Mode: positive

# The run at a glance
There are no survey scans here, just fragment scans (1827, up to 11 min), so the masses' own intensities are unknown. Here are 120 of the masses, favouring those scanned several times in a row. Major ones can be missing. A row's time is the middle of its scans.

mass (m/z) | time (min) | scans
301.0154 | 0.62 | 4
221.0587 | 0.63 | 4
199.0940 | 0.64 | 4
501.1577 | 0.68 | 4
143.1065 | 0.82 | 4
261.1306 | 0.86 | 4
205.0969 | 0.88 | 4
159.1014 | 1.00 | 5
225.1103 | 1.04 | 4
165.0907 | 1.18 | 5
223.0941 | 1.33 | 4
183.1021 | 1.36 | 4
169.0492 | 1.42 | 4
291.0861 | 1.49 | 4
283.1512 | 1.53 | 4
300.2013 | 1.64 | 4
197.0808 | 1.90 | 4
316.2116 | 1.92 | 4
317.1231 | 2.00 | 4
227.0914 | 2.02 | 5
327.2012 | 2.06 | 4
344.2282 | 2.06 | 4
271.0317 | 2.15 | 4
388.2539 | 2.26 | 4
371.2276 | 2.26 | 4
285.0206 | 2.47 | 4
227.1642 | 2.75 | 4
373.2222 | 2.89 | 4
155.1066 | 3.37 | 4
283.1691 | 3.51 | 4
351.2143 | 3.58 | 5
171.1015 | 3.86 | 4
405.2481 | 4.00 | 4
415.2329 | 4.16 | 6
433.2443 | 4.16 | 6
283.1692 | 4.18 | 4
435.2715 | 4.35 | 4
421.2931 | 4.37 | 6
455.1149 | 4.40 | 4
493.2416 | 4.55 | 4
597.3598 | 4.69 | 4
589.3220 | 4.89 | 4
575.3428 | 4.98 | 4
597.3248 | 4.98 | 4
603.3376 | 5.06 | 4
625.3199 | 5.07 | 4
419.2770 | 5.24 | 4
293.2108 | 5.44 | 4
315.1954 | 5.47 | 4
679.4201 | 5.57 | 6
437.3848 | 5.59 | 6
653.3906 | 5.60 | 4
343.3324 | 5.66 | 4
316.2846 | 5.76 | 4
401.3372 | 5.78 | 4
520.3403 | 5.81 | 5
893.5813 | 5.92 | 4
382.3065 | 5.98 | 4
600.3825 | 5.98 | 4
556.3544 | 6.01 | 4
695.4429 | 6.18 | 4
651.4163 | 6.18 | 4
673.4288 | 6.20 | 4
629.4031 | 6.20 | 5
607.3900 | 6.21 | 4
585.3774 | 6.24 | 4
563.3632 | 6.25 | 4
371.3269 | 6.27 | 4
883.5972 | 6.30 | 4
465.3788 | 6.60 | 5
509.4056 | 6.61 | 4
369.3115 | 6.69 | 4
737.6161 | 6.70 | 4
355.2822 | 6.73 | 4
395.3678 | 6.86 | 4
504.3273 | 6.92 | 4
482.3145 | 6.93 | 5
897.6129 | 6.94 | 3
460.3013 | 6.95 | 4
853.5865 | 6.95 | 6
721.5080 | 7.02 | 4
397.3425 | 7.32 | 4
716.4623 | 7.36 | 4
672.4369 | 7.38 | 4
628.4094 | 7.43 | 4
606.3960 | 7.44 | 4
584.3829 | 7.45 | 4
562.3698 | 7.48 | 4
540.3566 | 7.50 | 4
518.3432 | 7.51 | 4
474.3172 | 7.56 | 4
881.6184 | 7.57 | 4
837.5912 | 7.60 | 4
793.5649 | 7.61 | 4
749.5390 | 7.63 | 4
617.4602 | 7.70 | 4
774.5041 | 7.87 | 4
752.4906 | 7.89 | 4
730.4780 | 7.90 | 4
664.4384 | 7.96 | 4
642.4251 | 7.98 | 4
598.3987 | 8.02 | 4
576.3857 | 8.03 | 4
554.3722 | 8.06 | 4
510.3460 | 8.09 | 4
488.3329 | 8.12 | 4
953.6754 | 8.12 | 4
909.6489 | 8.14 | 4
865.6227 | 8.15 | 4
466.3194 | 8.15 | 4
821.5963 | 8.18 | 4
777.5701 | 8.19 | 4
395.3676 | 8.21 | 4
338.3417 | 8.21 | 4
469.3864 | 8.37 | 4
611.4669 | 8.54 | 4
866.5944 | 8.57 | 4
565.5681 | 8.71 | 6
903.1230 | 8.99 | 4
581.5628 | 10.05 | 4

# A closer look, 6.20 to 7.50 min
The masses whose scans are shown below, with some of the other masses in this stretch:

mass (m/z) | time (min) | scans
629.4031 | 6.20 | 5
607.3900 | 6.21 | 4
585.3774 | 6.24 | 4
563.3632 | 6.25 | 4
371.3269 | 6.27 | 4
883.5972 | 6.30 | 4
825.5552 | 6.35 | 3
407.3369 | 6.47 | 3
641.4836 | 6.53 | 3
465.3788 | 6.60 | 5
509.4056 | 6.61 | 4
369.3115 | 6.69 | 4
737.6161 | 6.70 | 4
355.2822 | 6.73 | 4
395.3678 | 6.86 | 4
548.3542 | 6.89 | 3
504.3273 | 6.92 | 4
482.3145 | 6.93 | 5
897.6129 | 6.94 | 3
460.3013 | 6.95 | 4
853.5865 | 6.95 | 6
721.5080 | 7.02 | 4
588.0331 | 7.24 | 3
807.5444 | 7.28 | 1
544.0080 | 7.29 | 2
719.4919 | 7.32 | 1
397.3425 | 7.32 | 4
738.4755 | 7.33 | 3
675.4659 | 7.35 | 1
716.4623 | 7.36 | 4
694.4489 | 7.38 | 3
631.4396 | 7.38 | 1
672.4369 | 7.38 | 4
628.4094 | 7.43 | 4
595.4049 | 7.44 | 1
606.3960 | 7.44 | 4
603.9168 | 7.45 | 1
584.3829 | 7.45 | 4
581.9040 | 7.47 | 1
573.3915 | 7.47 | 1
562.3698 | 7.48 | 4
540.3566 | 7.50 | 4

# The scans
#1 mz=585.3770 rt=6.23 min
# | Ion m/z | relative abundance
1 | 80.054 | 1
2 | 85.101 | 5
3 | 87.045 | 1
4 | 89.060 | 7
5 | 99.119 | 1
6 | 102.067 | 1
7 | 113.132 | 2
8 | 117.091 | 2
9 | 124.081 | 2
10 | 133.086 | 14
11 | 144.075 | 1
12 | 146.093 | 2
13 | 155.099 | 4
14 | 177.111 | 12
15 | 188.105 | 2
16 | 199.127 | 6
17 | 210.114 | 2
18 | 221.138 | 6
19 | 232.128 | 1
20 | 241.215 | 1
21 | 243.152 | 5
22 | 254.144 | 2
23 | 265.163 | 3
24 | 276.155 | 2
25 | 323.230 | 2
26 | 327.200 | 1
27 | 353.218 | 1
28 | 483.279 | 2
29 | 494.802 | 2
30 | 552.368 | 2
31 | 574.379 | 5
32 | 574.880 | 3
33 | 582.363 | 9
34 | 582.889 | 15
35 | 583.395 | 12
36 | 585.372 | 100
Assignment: Best ion formula, uncertain: C33H54NaO7+. This scan alone may not settle the call.

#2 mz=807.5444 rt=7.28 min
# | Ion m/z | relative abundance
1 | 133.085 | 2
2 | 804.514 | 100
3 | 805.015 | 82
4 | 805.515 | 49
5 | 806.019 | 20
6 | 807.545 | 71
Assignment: Best ion formula, uncertain: C40H80NaO14+. Another ion of the same compound would help confirm this.

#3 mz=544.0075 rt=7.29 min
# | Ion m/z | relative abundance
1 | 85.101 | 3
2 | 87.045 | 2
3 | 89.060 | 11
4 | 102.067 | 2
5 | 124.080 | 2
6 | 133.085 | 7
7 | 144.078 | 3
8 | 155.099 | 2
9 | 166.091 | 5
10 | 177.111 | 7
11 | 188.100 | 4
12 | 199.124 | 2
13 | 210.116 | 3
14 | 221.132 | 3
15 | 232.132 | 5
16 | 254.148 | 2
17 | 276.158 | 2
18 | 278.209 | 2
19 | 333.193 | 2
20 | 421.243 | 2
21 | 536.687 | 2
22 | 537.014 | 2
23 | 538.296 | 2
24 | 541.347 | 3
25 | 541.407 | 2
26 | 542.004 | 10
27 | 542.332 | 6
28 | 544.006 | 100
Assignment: Fragments with one fitting formula: 89.060 C4H9O2+, 85.101 C6H13+. Possible markers: 89.060 (polyethylene glycol unit). No confident formula. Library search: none.

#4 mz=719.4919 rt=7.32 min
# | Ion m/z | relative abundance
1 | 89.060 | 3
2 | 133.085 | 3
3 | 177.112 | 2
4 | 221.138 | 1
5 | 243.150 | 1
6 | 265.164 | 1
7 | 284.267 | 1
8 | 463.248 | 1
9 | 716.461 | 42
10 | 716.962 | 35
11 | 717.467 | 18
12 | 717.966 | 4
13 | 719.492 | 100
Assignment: Best ion formula, uncertain: C36H72NaO12+.

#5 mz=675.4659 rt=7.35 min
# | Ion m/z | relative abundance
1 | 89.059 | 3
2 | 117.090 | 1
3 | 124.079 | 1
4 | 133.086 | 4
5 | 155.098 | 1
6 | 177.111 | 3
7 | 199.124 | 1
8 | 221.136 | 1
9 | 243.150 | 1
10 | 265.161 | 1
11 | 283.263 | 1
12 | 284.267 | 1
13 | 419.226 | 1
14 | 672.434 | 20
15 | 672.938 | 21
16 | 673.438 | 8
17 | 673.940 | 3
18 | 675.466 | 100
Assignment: Best ion formula, uncertain: C34H68NaO11+.

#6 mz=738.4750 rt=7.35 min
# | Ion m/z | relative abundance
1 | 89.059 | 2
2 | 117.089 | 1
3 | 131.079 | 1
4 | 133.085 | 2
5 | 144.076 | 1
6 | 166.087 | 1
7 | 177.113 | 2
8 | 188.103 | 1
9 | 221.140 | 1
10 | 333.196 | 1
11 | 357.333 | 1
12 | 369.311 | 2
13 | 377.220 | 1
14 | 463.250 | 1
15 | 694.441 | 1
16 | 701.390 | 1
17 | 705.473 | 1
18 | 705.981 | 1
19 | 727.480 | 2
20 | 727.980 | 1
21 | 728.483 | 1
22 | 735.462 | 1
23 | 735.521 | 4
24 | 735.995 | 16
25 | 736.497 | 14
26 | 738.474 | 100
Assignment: Fragments with one fitting formula: 144.076 C5H10N3O2+, 89.059 C4H9O2+. No confident formula. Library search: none.

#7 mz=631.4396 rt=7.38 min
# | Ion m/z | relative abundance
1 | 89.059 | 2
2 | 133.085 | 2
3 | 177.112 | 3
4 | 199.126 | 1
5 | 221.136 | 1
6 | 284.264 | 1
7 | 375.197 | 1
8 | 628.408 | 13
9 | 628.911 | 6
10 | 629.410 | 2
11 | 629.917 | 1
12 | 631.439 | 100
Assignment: Best ion formula, uncertain: C32H64NaO10+.

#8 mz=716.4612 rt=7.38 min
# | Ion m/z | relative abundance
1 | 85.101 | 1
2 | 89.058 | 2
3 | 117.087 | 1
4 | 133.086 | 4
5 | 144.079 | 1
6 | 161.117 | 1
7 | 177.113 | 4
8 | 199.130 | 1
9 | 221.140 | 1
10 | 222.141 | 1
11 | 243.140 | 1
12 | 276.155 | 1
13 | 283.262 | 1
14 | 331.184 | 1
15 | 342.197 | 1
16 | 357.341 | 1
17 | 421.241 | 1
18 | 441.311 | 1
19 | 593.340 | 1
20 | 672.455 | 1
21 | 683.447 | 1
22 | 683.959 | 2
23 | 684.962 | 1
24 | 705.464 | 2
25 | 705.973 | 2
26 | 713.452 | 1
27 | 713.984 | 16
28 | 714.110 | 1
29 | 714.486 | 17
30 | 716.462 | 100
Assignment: Best ion formula, uncertain: C34H70NO12S+. This scan alone may not settle the call.

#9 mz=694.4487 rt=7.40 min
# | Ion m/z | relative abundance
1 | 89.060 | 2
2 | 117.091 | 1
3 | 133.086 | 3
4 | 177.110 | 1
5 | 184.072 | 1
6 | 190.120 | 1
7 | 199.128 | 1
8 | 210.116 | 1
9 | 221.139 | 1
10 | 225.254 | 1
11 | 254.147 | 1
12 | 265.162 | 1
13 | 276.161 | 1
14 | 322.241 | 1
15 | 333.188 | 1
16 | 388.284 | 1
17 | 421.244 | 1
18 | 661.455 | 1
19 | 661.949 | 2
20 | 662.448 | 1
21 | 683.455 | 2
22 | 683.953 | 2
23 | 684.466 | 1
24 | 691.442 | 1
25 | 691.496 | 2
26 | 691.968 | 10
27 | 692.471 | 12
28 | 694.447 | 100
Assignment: Fragments with one fitting formula: 117.091 C6H13O2+, 89.060 C4H9O2+. Possible markers: 89.060 (polyethylene glycol unit). No confident formula. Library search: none.

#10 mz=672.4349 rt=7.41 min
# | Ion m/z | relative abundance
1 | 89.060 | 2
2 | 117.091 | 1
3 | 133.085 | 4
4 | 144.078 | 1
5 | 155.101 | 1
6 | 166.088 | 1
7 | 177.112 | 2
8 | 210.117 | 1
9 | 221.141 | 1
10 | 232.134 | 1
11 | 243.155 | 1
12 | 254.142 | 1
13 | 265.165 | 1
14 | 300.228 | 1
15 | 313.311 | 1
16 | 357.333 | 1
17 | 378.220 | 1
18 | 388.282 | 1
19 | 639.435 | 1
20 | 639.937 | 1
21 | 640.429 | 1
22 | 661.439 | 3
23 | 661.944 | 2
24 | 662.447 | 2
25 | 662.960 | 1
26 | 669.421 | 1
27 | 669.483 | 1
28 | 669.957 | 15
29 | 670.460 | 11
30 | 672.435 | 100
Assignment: Fragments with one fitting formula: 89.060 C4H9O2+. No confident formula. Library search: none.

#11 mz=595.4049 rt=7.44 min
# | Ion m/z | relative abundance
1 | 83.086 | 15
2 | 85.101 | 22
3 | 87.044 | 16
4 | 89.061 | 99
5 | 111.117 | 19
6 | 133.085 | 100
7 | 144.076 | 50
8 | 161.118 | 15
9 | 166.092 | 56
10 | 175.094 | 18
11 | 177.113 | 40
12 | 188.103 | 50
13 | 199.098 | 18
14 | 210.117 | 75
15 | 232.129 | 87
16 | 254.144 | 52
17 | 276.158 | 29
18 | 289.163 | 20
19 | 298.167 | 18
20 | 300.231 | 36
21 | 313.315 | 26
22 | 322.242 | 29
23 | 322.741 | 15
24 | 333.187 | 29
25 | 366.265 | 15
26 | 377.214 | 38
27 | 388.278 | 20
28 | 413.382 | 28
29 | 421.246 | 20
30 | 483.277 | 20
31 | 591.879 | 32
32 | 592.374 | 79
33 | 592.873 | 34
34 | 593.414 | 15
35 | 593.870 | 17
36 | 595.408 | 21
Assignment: Fragments with one fitting formula: 144.076 C5H10N3O2+, 111.117 C8H15+, 87.044 C4H7O2+, 85.101 C6H13+. No confident formula. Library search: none.

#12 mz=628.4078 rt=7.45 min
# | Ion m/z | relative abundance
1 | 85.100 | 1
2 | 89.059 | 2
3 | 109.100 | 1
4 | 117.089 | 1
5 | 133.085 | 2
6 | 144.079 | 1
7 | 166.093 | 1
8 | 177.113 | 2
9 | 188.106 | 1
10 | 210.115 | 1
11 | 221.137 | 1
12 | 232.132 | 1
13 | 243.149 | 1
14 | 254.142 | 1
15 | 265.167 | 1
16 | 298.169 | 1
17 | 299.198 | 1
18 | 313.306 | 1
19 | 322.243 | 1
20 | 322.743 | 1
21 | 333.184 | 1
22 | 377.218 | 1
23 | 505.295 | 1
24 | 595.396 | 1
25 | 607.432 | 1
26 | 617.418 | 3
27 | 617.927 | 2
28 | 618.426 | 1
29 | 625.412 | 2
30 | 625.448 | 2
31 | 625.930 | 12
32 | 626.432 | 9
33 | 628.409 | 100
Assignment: Best ion formula, uncertain: C30H62NO10S+. This scan alone may not settle the call.

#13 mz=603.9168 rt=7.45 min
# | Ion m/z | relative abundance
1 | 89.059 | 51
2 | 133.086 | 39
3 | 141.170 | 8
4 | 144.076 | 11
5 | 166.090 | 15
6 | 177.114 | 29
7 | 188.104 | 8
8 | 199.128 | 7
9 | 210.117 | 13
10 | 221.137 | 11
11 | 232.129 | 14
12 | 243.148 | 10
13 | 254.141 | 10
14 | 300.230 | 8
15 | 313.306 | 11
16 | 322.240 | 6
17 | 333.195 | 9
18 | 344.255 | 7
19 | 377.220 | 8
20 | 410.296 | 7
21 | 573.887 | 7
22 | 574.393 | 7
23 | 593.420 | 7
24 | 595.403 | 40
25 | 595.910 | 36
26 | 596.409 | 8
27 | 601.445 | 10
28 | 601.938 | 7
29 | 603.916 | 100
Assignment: Fragments with one fitting formula: 144.076 C5H10N3O2+, 89.059 C4H9O2+. Possible markers: 89.059 (polyethylene glycol unit). No confident formula. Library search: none.

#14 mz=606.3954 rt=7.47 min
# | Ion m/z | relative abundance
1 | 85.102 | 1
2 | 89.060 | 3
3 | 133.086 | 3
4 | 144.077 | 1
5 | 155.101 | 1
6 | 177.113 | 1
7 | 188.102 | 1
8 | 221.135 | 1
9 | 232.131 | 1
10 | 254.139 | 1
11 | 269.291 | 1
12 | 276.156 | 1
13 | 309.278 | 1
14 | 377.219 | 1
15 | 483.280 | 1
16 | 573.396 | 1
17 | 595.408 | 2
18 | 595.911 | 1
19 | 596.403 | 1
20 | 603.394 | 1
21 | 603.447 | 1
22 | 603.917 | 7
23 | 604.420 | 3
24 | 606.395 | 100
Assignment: Fragments with one fitting formula: 89.060 C4H9O2+, 85.102 C6H13+. Possible markers: 89.060 (polyethylene glycol unit). No confident formula. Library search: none.

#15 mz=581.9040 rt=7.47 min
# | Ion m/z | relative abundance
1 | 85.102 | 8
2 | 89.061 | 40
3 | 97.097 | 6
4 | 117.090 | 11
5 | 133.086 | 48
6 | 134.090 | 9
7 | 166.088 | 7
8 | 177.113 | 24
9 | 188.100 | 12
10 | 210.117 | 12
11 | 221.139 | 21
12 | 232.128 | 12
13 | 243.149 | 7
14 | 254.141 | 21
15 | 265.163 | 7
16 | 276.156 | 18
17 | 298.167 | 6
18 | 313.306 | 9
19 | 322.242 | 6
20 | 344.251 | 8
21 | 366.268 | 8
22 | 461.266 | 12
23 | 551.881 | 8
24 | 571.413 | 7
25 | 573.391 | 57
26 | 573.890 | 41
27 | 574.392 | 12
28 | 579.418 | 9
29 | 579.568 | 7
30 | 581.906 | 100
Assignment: Fragments with one fitting formula: 85.102 C6H13+. No confident formula. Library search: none.

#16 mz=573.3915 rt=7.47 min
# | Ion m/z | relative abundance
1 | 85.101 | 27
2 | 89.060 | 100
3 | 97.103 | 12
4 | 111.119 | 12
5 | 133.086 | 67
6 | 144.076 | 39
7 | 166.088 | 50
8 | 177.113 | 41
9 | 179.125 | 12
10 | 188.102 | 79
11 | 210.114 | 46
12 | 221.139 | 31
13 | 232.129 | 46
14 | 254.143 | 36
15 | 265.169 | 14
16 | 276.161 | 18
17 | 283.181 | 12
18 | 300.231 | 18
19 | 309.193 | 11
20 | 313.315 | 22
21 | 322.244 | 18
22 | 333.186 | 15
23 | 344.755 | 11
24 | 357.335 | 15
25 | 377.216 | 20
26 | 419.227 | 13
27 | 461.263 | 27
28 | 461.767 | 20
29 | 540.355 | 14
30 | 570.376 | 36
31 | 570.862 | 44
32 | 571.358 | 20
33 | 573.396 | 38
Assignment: Fragments with one fitting formula: 144.076 C5H10N3O2+, 89.060 C4H9O2+, 85.101 C6H13+. Possible markers: 89.060 (polyethylene glycol unit). No confident formula. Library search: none.

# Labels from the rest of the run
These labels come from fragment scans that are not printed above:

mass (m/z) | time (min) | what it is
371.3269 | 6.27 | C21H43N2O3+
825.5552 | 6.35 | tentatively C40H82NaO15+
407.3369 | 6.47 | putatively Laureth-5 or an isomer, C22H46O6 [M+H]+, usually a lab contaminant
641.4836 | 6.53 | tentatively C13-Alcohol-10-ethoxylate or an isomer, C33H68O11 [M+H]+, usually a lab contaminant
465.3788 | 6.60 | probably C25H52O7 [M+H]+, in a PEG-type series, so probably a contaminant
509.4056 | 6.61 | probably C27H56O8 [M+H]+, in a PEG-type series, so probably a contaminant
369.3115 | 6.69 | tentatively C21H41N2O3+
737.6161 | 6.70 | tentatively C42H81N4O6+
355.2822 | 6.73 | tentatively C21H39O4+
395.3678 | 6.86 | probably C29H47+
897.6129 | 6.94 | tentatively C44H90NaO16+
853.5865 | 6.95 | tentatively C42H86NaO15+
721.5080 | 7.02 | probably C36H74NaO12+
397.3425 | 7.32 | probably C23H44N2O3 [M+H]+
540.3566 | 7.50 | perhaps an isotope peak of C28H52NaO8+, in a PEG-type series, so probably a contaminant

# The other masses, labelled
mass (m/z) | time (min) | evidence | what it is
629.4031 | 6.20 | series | likely an ethoxylated polymer, one of a series with steps of C2H4O
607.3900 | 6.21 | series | likely an ethoxylated polymer, one of a series with steps of C2H4O
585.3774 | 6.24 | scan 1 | tentatively C33H54NaO7+, in a PEG-type series, so probably a contaminant
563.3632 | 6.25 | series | likely an ethoxylated polymer, one of a series with steps of C2H4O
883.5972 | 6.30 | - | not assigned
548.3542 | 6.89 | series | likely an ethoxylated polymer, one of a series with steps of C2H4O
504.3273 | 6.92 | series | likely an ethoxylated polymer, one of a series with steps of C2H4O
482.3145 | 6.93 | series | likely an ethoxylated polymer, one of a series with steps of C2H4O
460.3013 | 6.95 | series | likely an ethoxylated polymer, one of a series with steps of C2H4O
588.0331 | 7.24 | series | likely an ethoxylated polymer, one of a series with steps of C2H4O
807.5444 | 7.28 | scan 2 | tentatively C40H80NaO14+
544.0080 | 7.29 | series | likely an ethoxylated polymer, one of a series with steps of C2H4O
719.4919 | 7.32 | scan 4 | tentatively C36H72NaO12+
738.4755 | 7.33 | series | likely an ethoxylated polymer, one of a series with steps of C2H4O
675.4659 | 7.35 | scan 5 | tentatively C34H68NaO11+
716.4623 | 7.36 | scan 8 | tentatively C34H70NO12S+, in a PEG-type series, so probably a contaminant
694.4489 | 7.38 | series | likely an ethoxylated polymer, one of a series with steps of C2H4O
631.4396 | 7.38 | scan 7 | tentatively C32H64NaO10+
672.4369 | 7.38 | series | likely an ethoxylated polymer, one of a series with steps of C2H4O
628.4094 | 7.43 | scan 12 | tentatively C30H62NO10S+, in a PEG-type series, so probably a contaminant
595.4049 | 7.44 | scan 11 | not assigned
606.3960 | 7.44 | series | likely an ethoxylated polymer, one of a series with steps of C2H4O
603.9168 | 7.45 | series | likely an ethoxylated polymer, one of a series with steps of C2H4O
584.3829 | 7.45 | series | likely an ethoxylated polymer, one of a series with steps of C2H4O
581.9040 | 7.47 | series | likely an ethoxylated polymer, one of a series with steps of C2H4O
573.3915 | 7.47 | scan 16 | not assigned
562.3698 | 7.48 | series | likely an ethoxylated polymer, one of a series with steps of C2H4O